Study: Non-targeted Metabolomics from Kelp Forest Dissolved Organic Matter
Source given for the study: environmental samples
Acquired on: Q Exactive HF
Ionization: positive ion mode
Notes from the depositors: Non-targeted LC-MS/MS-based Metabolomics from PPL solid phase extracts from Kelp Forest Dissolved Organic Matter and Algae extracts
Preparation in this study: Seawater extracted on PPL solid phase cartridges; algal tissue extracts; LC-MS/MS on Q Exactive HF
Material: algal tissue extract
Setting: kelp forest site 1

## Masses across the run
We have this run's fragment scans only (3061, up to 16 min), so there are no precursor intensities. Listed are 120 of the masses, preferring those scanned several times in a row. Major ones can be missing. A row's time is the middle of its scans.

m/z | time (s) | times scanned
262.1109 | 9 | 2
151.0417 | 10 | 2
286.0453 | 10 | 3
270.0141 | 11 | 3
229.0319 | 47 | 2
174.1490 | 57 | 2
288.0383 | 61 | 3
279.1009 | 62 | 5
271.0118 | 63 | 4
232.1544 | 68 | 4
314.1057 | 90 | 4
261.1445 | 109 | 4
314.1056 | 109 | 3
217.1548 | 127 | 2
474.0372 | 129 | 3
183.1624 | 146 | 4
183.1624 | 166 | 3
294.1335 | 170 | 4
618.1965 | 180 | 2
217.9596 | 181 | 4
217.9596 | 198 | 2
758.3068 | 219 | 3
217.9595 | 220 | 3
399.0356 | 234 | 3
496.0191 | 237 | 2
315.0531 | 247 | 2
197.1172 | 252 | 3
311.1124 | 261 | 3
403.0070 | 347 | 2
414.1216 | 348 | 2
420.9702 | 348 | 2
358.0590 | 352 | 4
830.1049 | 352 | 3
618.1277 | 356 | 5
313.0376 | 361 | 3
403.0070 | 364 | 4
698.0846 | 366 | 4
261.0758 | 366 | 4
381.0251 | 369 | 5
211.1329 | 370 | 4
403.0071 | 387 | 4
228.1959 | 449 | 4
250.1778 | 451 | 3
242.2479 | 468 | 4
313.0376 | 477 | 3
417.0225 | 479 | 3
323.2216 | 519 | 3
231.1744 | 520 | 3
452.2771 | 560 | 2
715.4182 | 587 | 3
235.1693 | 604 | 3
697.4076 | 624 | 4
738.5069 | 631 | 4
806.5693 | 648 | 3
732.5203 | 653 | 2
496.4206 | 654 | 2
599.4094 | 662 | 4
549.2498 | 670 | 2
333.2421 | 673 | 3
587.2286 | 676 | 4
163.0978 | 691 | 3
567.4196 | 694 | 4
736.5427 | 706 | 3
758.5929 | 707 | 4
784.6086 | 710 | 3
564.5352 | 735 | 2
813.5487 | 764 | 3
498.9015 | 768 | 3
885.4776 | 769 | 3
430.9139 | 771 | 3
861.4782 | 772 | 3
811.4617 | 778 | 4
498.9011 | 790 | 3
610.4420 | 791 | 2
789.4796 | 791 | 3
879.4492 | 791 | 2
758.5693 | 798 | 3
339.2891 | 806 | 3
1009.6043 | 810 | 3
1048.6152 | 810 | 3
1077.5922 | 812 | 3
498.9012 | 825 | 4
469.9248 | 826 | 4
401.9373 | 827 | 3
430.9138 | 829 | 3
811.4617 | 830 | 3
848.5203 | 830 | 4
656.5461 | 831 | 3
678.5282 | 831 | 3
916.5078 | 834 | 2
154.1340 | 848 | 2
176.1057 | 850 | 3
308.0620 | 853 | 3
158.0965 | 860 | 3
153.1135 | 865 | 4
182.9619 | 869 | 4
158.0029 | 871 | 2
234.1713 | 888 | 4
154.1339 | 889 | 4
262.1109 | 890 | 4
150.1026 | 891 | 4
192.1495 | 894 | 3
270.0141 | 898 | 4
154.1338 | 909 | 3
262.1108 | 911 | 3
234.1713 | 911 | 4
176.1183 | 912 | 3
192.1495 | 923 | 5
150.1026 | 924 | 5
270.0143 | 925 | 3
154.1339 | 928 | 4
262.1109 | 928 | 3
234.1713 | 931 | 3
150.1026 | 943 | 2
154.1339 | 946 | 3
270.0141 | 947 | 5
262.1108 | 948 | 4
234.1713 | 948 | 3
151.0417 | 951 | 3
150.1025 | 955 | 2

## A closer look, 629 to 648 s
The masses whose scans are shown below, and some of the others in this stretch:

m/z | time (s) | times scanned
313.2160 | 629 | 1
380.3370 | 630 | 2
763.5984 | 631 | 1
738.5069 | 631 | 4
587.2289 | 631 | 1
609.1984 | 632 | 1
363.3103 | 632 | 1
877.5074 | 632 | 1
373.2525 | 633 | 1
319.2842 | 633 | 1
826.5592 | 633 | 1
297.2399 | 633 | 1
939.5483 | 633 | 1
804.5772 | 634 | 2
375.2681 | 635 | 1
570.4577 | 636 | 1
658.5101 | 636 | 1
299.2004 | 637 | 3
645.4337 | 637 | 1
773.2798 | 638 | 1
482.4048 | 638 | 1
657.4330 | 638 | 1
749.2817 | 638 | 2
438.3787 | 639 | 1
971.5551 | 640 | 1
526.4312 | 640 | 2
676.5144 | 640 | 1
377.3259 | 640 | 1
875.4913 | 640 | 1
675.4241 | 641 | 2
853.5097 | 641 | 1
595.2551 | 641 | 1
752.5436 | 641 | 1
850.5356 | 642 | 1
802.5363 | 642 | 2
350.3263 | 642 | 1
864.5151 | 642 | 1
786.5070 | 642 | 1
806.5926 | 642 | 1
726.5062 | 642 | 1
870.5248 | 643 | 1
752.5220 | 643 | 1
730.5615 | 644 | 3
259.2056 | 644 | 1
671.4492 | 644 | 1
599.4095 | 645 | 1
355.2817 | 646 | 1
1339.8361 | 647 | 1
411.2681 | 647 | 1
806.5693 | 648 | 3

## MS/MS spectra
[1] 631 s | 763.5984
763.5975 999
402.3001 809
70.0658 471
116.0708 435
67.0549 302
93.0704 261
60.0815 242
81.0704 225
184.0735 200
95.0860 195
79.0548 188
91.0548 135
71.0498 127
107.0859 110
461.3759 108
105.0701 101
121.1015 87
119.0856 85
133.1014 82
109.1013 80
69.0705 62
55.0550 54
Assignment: Small ions: 133.1014 C10H13+, 121.1015 C9H13+, 119.0856 C9H11+, 116.0708 C5H10NO2+, 109.1013 C8H13+, 107.0859 C8H11+, 105.0701 C8H9+, 95.0860 C7H11+, 93.0704 C7H9+, 91.0548 C7H7+, 81.0704 C6H9+, 79.0548 C6H7+, 71.0498 C4H7O+, 70.0658 C4H8N+, 69.0705 C5H9+, 67.0549 C5H7+. Commonly read as 91.0548 (benzyl or tropylium), 70.0658 (proline immonium), though other structures fit. No confident formula. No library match.

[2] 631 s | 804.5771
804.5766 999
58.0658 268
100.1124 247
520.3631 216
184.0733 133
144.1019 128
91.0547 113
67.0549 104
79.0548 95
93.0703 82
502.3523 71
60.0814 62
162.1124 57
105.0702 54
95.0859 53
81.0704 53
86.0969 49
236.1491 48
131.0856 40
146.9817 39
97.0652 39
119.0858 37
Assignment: Fragments are those of a DGTS or DGTA betaine lipid. Mass fits DGTS 40:10, C50H77NO7, as [M+H]+.
Peaks: 804.5766 = C50H78NO7+ (precursor) | 236.1491 = C10H22NO5+ | 162.1124 = C7H16NO3+ | 144.1019 = C7H14NO2+ | 131.0856 = C10H11+ | 119.0858 = C9H11+ | 105.0702 = C8H9+ | 100.1124 = C6H14N+ | 97.0652 = C6H9O+ | 95.0859 = C7H11+ | 93.0703 = C7H9+ | 91.0547 = C7H7+ | 81.0704 = C6H9+ | 79.0548 = C6H7+ | 67.0549 = C5H7+ | 58.0658 = C3H8N+

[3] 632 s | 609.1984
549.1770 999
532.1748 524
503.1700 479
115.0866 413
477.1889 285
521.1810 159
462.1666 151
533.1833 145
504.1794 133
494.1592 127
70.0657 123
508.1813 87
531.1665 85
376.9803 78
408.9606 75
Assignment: Small ions: 115.0866 C5H11N2O+, 70.0657 C4H8N+. No confident formula. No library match.

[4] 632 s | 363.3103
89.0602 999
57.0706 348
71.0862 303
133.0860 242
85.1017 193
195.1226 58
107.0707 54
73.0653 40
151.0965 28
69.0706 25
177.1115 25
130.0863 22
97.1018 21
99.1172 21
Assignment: Level 2: 3,6,9,12-Tetraoxatetracosan-1-ol | C20H42O5 | [M+H]+ | CCCCCCCCCCCCOCCOCCOCCOCCO Chain, branch and double-bond positions are not determined.
Peaks: 195.1226 = C8H19O5+ | 151.0965 = C6H15O4+ | 107.0707 = C4H11O3+ | 99.1172 = C7H15+ | 97.1018 = C7H13+ | 85.1017 = C6H13+ | 73.0653 = C4H9O+ | 71.0862 = C5H11+ | 69.0706 = C5H9+ | 57.0706 = C4H9+

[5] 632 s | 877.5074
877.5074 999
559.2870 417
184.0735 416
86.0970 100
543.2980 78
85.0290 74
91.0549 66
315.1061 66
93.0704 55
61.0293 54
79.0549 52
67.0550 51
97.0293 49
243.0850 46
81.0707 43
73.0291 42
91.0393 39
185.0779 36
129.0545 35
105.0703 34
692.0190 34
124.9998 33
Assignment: Small ions: 129.0545 C6H9O3+, 105.0703 C8H9+, 93.0704 C7H9+, 91.0549 C7H7+, 91.0393 C3H7O3+, 86.0970 C5H12N+, 85.0290 C4H5O2+, 79.0549 C6H7+, 73.0291 C3H5O2+. Commonly read as 91.0549 (benzyl or tropylium), though other structures fit. No confident formula. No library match.

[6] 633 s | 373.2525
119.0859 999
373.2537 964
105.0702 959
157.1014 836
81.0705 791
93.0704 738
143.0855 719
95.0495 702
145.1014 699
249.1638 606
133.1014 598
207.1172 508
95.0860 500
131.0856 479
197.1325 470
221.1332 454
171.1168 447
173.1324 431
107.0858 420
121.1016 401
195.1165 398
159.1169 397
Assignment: Ranked ion formulas (unconfirmed): C27H33O+ 0.81. Under C27H33O+: assigned ions: 249.1638 C19H21+, 221.1332 C17H17+, 207.1172 C16H15+, 197.1325 C15H17+, 195.1165 C15H15+, 173.1324 C13H17+, 171.1168 C13H15+, 159.1169 C12H15+, 157.1014 C12H13+, 145.1014 C11H13+, 143.0855 C11H11+, 133.1014 C10H13+, 131.0856 C10H11+, 121.1016 C9H13+, 119.0859 C9H11+, 107.0858 C8H11+, 105.0702 C8H9+, 95.0860 C7H11+, 95.0495 C6H7O+, 93.0704 C7H9+, 81.0705 C6H9+. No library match.

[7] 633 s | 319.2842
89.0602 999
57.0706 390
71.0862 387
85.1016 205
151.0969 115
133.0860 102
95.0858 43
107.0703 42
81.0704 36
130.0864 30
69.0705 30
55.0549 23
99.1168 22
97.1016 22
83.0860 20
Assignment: [M+H]+ of Triethylene Glycol Monododecyl Ether (C18H38O4); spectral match. CCCCCCCCCCCCOCCOCCOCCO Chain isomers are possible.
Peaks: 151.0969 = C6H15O4+ | 107.0703 = C4H11O3+ | 99.1168 = C7H15+ | 97.1016 = C7H13+ | 85.1016 = C6H13+ | 71.0862 = C5H11+ | 57.0706 = C4H9+

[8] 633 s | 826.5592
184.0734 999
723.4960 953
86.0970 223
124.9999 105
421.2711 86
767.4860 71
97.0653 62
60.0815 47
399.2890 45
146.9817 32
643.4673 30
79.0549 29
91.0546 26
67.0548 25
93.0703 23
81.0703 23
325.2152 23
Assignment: Comes out with scan 2, and the two masses fit one molecule, C50H77NO7, as [M+H]+ there and [M+Na]+ here. From this scan alone: Best ion formula, uncertain: C45H81NO10P+. (p = 0.58). Likely class: Glycerophospholipids.
Peaks: 767.4860 = C42H72O10P+ | 723.4960 = C41H72O8P+ | 399.2890 = C19H44O6P+ | 184.0734 = C5H15NO4P+ | 124.9999 = C2H6O4P+ | 97.0653 = C6H9O+ | 86.0970 = C5H12N+ | 60.0815 = C3H10N+

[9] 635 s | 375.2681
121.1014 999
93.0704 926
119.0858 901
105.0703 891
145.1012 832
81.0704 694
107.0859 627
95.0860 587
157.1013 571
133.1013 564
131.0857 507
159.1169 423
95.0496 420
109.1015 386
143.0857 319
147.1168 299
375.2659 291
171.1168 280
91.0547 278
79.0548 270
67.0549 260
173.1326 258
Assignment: Best ion formula, uncertain: C27H35O+. (p = 0.74).
Peaks: 375.2659 = C27H35O+ (precursor) | 173.1326 = C13H17+ | 171.1168 = C13H15+ | 159.1169 = C12H15+ | 157.1013 = C12H13+ | 147.1168 = C11H15+ | 145.1012 = C11H13+ | 143.0857 = C11H11+ | 133.1013 = C10H13+ | 131.0857 = C10H11+ | 121.1014 = C9H13+ | 119.0858 = C9H11+ | 109.1015 = C8H13+ | 107.0859 = C8H11+ | 105.0703 = C8H9+ | 95.0860 = C7H11+ | 95.0496 = C6H7O+ | 93.0704 = C7H9+ | 91.0547 = C7H7+ | 81.0704 = C6H9+ | 79.0548 = C6H7+ | 67.0549 = C5H7+
Candidates, with the chance of each: 3-hydroxy-10'-apo-alpha-carotenal, CC(C=CC=O)=CC=CC=C(C)C=CC=C(C)C=CC1C(C)=CC(O)CC1(C)C as [M+H-H2O]+: 0.13 | CC(C=CC=O)=CC=CC=C(C)C=CC=C(C)C=CC1C(C)=CC=CC1(C)C as [M+H]+ (in silico): 0.09 | not listed: 0.78

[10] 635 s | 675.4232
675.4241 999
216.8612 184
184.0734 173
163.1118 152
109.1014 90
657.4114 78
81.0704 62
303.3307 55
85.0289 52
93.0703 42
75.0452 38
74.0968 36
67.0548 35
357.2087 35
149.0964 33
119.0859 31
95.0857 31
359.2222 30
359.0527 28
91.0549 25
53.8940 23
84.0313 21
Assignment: Small ions: 163.1118 C11H15O+, 149.0964 C10H13O+, 119.0859 C9H11+, 109.1014 C8H13+, 95.0857 C7H11+, 93.0703 C7H9+, 91.0549 C7H7+, 85.0289 C4H5O2+, 81.0704 C6H9+, 74.0968 C4H12N+, 67.0548 C5H7+. No confident formula. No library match.

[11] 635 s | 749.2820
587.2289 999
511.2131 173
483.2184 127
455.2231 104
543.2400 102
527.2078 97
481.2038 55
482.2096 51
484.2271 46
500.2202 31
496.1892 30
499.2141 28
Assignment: Ranked ion formulas (unconfirmed): C40H45O14+ 0.19. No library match.

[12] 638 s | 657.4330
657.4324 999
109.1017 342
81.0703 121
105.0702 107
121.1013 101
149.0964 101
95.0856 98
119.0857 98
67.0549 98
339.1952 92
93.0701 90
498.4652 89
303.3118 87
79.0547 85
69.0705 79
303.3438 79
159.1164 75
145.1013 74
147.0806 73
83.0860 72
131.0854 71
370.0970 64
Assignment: Small ions: 149.0964 C10H13O+, 147.0806 C10H11O+, 145.1013 C11H13+, 121.1013 C9H13+, 119.0857 C9H11+, 109.1017 C8H13+, 105.0702 C8H9+, 95.0856 C7H11+, 93.0701 C7H9+, 83.0860 C6H11+, 81.0703 C6H9+, 79.0547 C6H7+, 69.0705 C5H9+. No confident formula. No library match.

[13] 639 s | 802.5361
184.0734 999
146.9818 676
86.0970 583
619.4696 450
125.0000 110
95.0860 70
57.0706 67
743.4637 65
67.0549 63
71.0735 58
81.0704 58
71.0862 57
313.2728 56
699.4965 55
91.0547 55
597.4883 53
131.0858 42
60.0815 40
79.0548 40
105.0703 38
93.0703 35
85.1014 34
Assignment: Ion formula C44H78NNaO8P+; adduct and structure open. (p = 0.97). Likely class: Glycerophospholipids.
Peaks: 743.4637 = C41H69NaO8P+ | 619.4696 = C32H69NaO7P+ | 146.9818 = C2H5NaO4P+ | 131.0858 = C10H11+ | 95.0860 = C7H11+ | 91.0547 = C7H7+ | 86.0970 = C5H12N+ | 81.0704 = C6H9+ | 71.0862 = C5H11+ | 67.0549 = C5H7+ | 60.0815 = C3H10N+ | 57.0706 = C4H9+

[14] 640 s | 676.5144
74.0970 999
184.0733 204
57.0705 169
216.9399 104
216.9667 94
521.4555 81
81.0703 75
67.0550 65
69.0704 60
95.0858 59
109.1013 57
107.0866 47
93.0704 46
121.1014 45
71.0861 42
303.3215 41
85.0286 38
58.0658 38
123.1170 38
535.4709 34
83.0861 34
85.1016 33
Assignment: Small ions: 109.1013 C8H13+, 95.0858 C7H11+, 81.0703 C6H9+, 74.0970 C4H12N+, 69.0704 C5H9+, 57.0705 C4H9+. No confident formula. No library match.

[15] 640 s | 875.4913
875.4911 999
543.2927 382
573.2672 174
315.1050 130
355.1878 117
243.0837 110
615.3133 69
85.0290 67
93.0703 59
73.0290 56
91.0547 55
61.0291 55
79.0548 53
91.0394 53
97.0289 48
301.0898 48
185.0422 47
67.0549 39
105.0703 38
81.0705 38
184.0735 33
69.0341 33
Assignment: Small ions: 105.0703 C8H9+, 97.0289 C5H5O2+, 93.0703 C7H9+, 91.0547 C7H7+, 91.0394 C3H7O3+, 85.0290 C4H5O2+, 81.0705 C6H9+, 79.0548 C6H7+, 73.0290 C3H5O2+, 69.0341 C4H5O+, 67.0549 C5H7+. No confident formula. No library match.

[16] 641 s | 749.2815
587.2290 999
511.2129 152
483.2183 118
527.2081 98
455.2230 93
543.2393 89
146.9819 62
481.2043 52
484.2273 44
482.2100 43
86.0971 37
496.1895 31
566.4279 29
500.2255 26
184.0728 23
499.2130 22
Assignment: Neutral losses: C6H10O5 to 587.2290. Ranked ion formulas (unconfirmed): C41H41N4O10+ 0.10. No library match.

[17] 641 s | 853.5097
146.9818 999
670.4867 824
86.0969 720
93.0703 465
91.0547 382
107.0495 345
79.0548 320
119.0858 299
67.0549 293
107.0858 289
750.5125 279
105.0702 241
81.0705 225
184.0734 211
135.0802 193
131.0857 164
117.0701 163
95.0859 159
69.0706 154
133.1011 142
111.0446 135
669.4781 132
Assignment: Small ions: 133.1011 C10H13+, 131.0857 C10H11+, 119.0858 C9H11+, 117.0701 C9H9+, 111.0446 C6H7O2+, 107.0858 C8H11+, 107.0495 C7H7O+, 105.0702 C8H9+, 95.0859 C7H11+, 93.0703 C7H9+, 91.0547 C7H7+, 86.0969 C5H12N+, 81.0705 C6H9+, 79.0548 C6H7+, 67.0549 C5H7+. Commonly read as 91.0547 (benzyl or tropylium), though other structures fit. No confident formula. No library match.

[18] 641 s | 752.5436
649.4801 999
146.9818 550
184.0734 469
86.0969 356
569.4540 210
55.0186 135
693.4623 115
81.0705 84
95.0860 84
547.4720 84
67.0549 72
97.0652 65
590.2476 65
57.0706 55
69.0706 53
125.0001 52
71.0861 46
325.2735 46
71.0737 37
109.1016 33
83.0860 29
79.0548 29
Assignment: Small ions: 97.0652 C6H9O+, 95.0860 C7H11+, 86.0969 C5H12N+, 81.0705 C6H9+, 67.0549 C5H7+. No confident formula. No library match.

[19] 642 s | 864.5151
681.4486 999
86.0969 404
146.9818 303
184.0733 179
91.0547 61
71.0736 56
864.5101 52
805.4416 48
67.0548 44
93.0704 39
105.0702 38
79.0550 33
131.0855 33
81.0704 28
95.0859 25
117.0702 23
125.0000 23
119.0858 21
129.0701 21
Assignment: Small ions: 91.0547 C7H7+, 86.0969 C5H12N+. No confident formula. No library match.

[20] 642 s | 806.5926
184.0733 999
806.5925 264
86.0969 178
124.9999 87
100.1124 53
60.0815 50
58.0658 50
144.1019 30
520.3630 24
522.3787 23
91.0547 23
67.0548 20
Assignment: A weak lead: PC 35:1;O2, C43H84NO10P, [M+H]+. (p = 0.56).
Peaks: 806.5925 = C43H85NO10P+ (precursor) | 184.0733 = C5H15NO4P+ | 124.9999 = C2H6O4P+ | 100.1124 = C6H14N+ | 86.0969 = C5H12N+ | 60.0815 = C3H10N+ | 58.0658 = C3H8N+

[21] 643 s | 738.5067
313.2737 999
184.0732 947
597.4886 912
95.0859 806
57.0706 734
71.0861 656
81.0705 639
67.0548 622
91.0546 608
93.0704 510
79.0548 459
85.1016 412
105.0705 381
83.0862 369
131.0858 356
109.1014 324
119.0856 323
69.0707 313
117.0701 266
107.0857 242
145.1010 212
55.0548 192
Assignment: Ion formula C41H73NO8P+; adduct and structure open. (p = 1.00). Likely class: Glycerophospholipids.
Peaks: 597.4886 = C39H65O4+ | 313.2737 = C19H37O3+ | 184.0732 = C5H15NO4P+ | 145.1010 = C11H13+ | 131.0858 = C10H11+ | 119.0856 = C9H11+ | 117.0701 = C9H9+ | 109.1014 = C8H13+ | 107.0857 = C8H11+ | 105.0705 = C8H9+ | 95.0859 = C7H11+ | 93.0704 = C7H9+ | 91.0546 = C7H7+ | 85.1016 = C6H13+ | 83.0862 = C6H11+ | 81.0705 = C6H9+ | 79.0548 = C6H7+ | 71.0861 = C5H11+ | 69.0707 = C5H9+ | 67.0548 = C5H7+ | 57.0706 = C4H9+ | 55.0548 = C4H7+

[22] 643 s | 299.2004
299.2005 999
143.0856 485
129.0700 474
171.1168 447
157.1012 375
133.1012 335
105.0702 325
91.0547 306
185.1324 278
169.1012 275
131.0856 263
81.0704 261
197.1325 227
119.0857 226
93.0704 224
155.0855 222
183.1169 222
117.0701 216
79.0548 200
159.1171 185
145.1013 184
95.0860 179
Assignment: Ion formula C20H27O2+; adduct and structure open. (p = 1.00).
Peaks: 299.2005 = C20H27O2+ (precursor) | 197.1325 = C15H17+ | 185.1324 = C14H17+ | 183.1169 = C14H15+ | 171.1168 = C13H15+ | 169.1012 = C13H13+ | 159.1171 = C12H15+ | 157.1012 = C12H13+ | 155.0855 = C12H11+ | 145.1013 = C11H13+ | 143.0856 = C11H11+ | 133.1012 = C10H13+ | 131.0856 = C10H11+ | 129.0700 = C10H9+ | 119.0857 = C9H11+ | 117.0701 = C9H9+ | 105.0702 = C8H9+ | 95.0860 = C7H11+ | 93.0704 = C7H9+ | 91.0547 = C7H7+ | 81.0704 = C6H9+ | 79.0548 = C6H7+

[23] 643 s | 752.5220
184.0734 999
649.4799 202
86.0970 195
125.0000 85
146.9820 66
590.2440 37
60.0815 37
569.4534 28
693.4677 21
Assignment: Best ion formula, uncertain: C42H75NO8P+. (p = 0.70). Likely class: Glycerophospholipids.
Peaks: 184.0734 = C5H15NO4P+ | 125.0000 = C2H6O4P+ | 86.0970 = C5H12N+

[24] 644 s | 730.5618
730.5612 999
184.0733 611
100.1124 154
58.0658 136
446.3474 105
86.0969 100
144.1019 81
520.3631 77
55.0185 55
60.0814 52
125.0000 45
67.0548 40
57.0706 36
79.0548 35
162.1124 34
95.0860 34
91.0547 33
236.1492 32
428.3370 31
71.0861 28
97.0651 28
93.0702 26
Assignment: Level 3: DGTS 34:5 | C44H75NO7 | [M+H]+.
Peaks: 730.5612 = C44H76NO7+ (precursor) | 428.3370 = C24H46NO5+ | 236.1492 = C10H22NO5+ | 162.1124 = C7H16NO3+ | 144.1019 = C7H14NO2+ | 100.1124 = C6H14N+ | 97.0651 = C6H9O+ | 95.0860 = C7H11+ | 93.0702 = C7H9+ | 91.0547 = C7H7+ | 79.0548 = C6H7+ | 71.0861 = C5H11+ | 67.0548 = C5H7+ | 58.0658 = C3H8N+ | 57.0706 = C4H9+ | 55.0185 = C3H3O+

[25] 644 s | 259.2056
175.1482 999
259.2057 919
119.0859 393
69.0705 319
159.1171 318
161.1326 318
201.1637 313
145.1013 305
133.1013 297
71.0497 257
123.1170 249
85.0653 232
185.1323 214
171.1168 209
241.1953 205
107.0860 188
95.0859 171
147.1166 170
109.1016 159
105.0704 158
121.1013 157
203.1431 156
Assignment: Ion formula C18H27O+; adduct and structure open. (p = 1.00). Likely class: Prenol lipids.
Peaks: 259.2057 = C18H27O+ (precursor) | 241.1953 = C18H25+ | 203.1431 = C14H19O+ | 201.1637 = C15H21+ | 185.1323 = C14H17+ | 175.1482 = C13H19+ | 171.1168 = C13H15+ | 161.1326 = C12H17+ | 159.1171 = C12H15+ | 147.1166 = C11H15+ | 145.1013 = C11H13+ | 133.1013 = C10H13+ | 123.1170 = C9H15+ | 121.1013 = C9H13+ | 119.0859 = C9H11+ | 109.1016 = C8H13+ | 107.0860 = C8H11+ | 105.0704 = C8H9+ | 95.0859 = C7H11+ | 85.0653 = C5H9O+ | 71.0497 = C4H7O+ | 69.0705 = C5H9+

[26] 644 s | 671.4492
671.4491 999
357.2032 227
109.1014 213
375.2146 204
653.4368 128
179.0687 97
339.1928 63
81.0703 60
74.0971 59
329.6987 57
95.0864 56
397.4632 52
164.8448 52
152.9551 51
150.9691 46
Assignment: Small ions: 109.1014 C8H13+, 81.0703 C6H9+. No confident formula. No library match.

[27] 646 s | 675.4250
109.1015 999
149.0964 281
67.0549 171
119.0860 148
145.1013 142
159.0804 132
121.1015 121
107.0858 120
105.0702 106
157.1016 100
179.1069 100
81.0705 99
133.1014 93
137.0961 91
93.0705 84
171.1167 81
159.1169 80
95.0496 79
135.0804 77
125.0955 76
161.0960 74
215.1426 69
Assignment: [M+H]+ of C42H58O7; a weak lead is CC(=O)OC1CC(C)(C)C(=C=CC(=CC=CC(C)=CC=CC=C(C)C=CC=C(C)C(=O)CC23OC2(C)CC(O)CC3(C)C)CO)C(C)(O)C1 or something close to it. (p = 0.52). Likely class: Prenol lipids.
Peaks: 179.1069 = C11H15O2+ | 171.1167 = C13H15+ | 161.0960 = C11H13O+ | 159.1169 = C12H15+ | 159.0804 = C11H11O+ | 157.1016 = C12H13+ | 149.0964 = C10H13O+ | 145.1013 = C11H13+ | 137.0961 = C9H13O+ | 135.0804 = C9H11O+ | 133.1014 = C10H13+ | 125.0955 = C8H13O+ | 121.1015 = C9H13+ | 119.0860 = C9H11+ | 109.1015 = C8H13+ | 107.0858 = C8H11+ | 105.0702 = C8H9+ | 95.0496 = C6H7O+ | 93.0705 = C7H9+ | 81.0705 = C6H9+ | 67.0549 = C5H7+
Candidates for C42H58O7 [M+H]+, with the chance of each: CC(=O)OC1CC(C)(C)C(=C=CC(=CC=CC(C)=CC=CC=C(C)C=CC=C(C)C(=O)CC23OC2(C)CC(O)CC3(C)C)CO)C(C)(O)C1: 0.26 | CC(=O)OC1CC(C)(C)C(=C2OC2C(C)=CC=CC(C)=CC=CC=C(C)C=CC=C(C)C(=O)CC23OC2(C)CC(O)CC3(C)C)C(C)(O)C1: 0.04 | not listed: 0.70

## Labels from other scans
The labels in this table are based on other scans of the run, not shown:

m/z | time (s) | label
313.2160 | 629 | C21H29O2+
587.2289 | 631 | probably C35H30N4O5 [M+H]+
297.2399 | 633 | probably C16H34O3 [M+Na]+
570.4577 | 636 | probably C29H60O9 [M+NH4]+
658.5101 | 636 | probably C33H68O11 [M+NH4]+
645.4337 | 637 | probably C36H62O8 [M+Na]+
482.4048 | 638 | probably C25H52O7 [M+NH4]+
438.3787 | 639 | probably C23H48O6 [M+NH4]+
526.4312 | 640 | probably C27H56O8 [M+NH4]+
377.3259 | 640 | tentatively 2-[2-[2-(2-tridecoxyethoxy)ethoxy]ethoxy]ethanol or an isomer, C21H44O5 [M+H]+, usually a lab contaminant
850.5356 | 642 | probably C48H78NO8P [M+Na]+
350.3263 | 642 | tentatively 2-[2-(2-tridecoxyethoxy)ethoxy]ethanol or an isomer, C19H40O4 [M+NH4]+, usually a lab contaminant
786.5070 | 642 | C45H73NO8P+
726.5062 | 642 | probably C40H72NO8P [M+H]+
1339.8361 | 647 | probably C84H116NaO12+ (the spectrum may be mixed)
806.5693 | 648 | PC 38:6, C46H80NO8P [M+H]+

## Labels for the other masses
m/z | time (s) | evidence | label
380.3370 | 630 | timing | probably [M+NH4]+ of the molecule that gives 363.3103 (putatively 3,6,9,12-Tetraoxatetracosan-1-ol or an isomer), usually a lab contaminant
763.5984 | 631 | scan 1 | unknown
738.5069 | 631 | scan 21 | C41H73NO8P+
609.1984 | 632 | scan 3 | unknown
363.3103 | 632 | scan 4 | putatively 3,6,9,12-Tetraoxatetracosan-1-ol or an isomer, C20H42O5 [M+H]+, usually a lab contaminant
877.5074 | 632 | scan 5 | unknown
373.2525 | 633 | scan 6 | unknown
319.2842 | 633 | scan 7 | putatively Triethylene Glycol Monododecyl Ether or an isomer, C18H38O4 [M+H]+, usually a lab contaminant
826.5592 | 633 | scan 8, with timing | tentatively C45H81NO10P+, though it may just be [M+Na]+ of the molecule that gives 804.5772 (DGTS 40:10)
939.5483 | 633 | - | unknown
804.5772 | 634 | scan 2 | DGTS 40:10, C50H77NO7 [M+H]+
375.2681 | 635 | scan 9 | tentatively C27H35O+
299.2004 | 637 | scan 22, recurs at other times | C20H27O2+ (perhaps background, or a peak's tail)
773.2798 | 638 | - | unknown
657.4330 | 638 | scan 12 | unknown
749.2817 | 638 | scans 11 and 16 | unknown
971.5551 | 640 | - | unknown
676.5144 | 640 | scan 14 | unknown
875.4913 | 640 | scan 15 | unknown
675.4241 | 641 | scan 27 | tentatively CC(=O)OC1CC(C)(C)C(=C=CC(=CC=CC(C)=CC=CC=C(C)C=CC=C(C)C(=O)CC23OC2(C)CC(O)CC3(C)C)CO)C(C)(O)C1 or an isomer, C42H58O7 [M+H]+
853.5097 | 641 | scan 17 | unknown
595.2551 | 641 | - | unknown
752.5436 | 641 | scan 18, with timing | probably [M+Na]+ of the molecule that gives 730.5615 (DGTS 34:5)
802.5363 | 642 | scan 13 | C44H78NNaO8P+
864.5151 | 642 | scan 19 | unknown
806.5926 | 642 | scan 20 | tentatively PC 35:1;O2, C43H84NO10P [M+H]+
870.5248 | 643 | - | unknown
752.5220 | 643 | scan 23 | tentatively C42H75NO8P+
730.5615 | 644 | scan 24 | DGTS 34:5, C44H75NO7 [M+H]+
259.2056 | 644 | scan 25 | C18H27O+
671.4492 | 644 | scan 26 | unknown
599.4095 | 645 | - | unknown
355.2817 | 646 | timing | probably [M+Na]+ of the molecule that gives 350.3263 (tentatively 2-[2-(2-tridecoxyethoxy)ethoxy]ethanol or an isomer), usually a lab contaminant
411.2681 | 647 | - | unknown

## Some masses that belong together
- At 632 s, 2 masses probably come from one molecule, putatively 3,6,9,12-Tetraoxatetracosan-1-ol or an isomer (C20H42O5), usually a lab contaminant: 363.3103 [M+H]+ and 380.3370 [M+NH4]+.
- At 642 s, 2 masses probably come from one molecule, tentatively 2-[2-(2-tridecoxyethoxy)ethoxy]ethanol or an isomer (C19H40O4), usually a lab contaminant: 350.3263 [M+NH4]+ and 355.2817 [M+Na]+.
- At 644 s, 2 masses probably come from one molecule, DGTS 34:5 (C44H75NO7): 730.5615 [M+H]+ and 752.5436 [M+Na]+.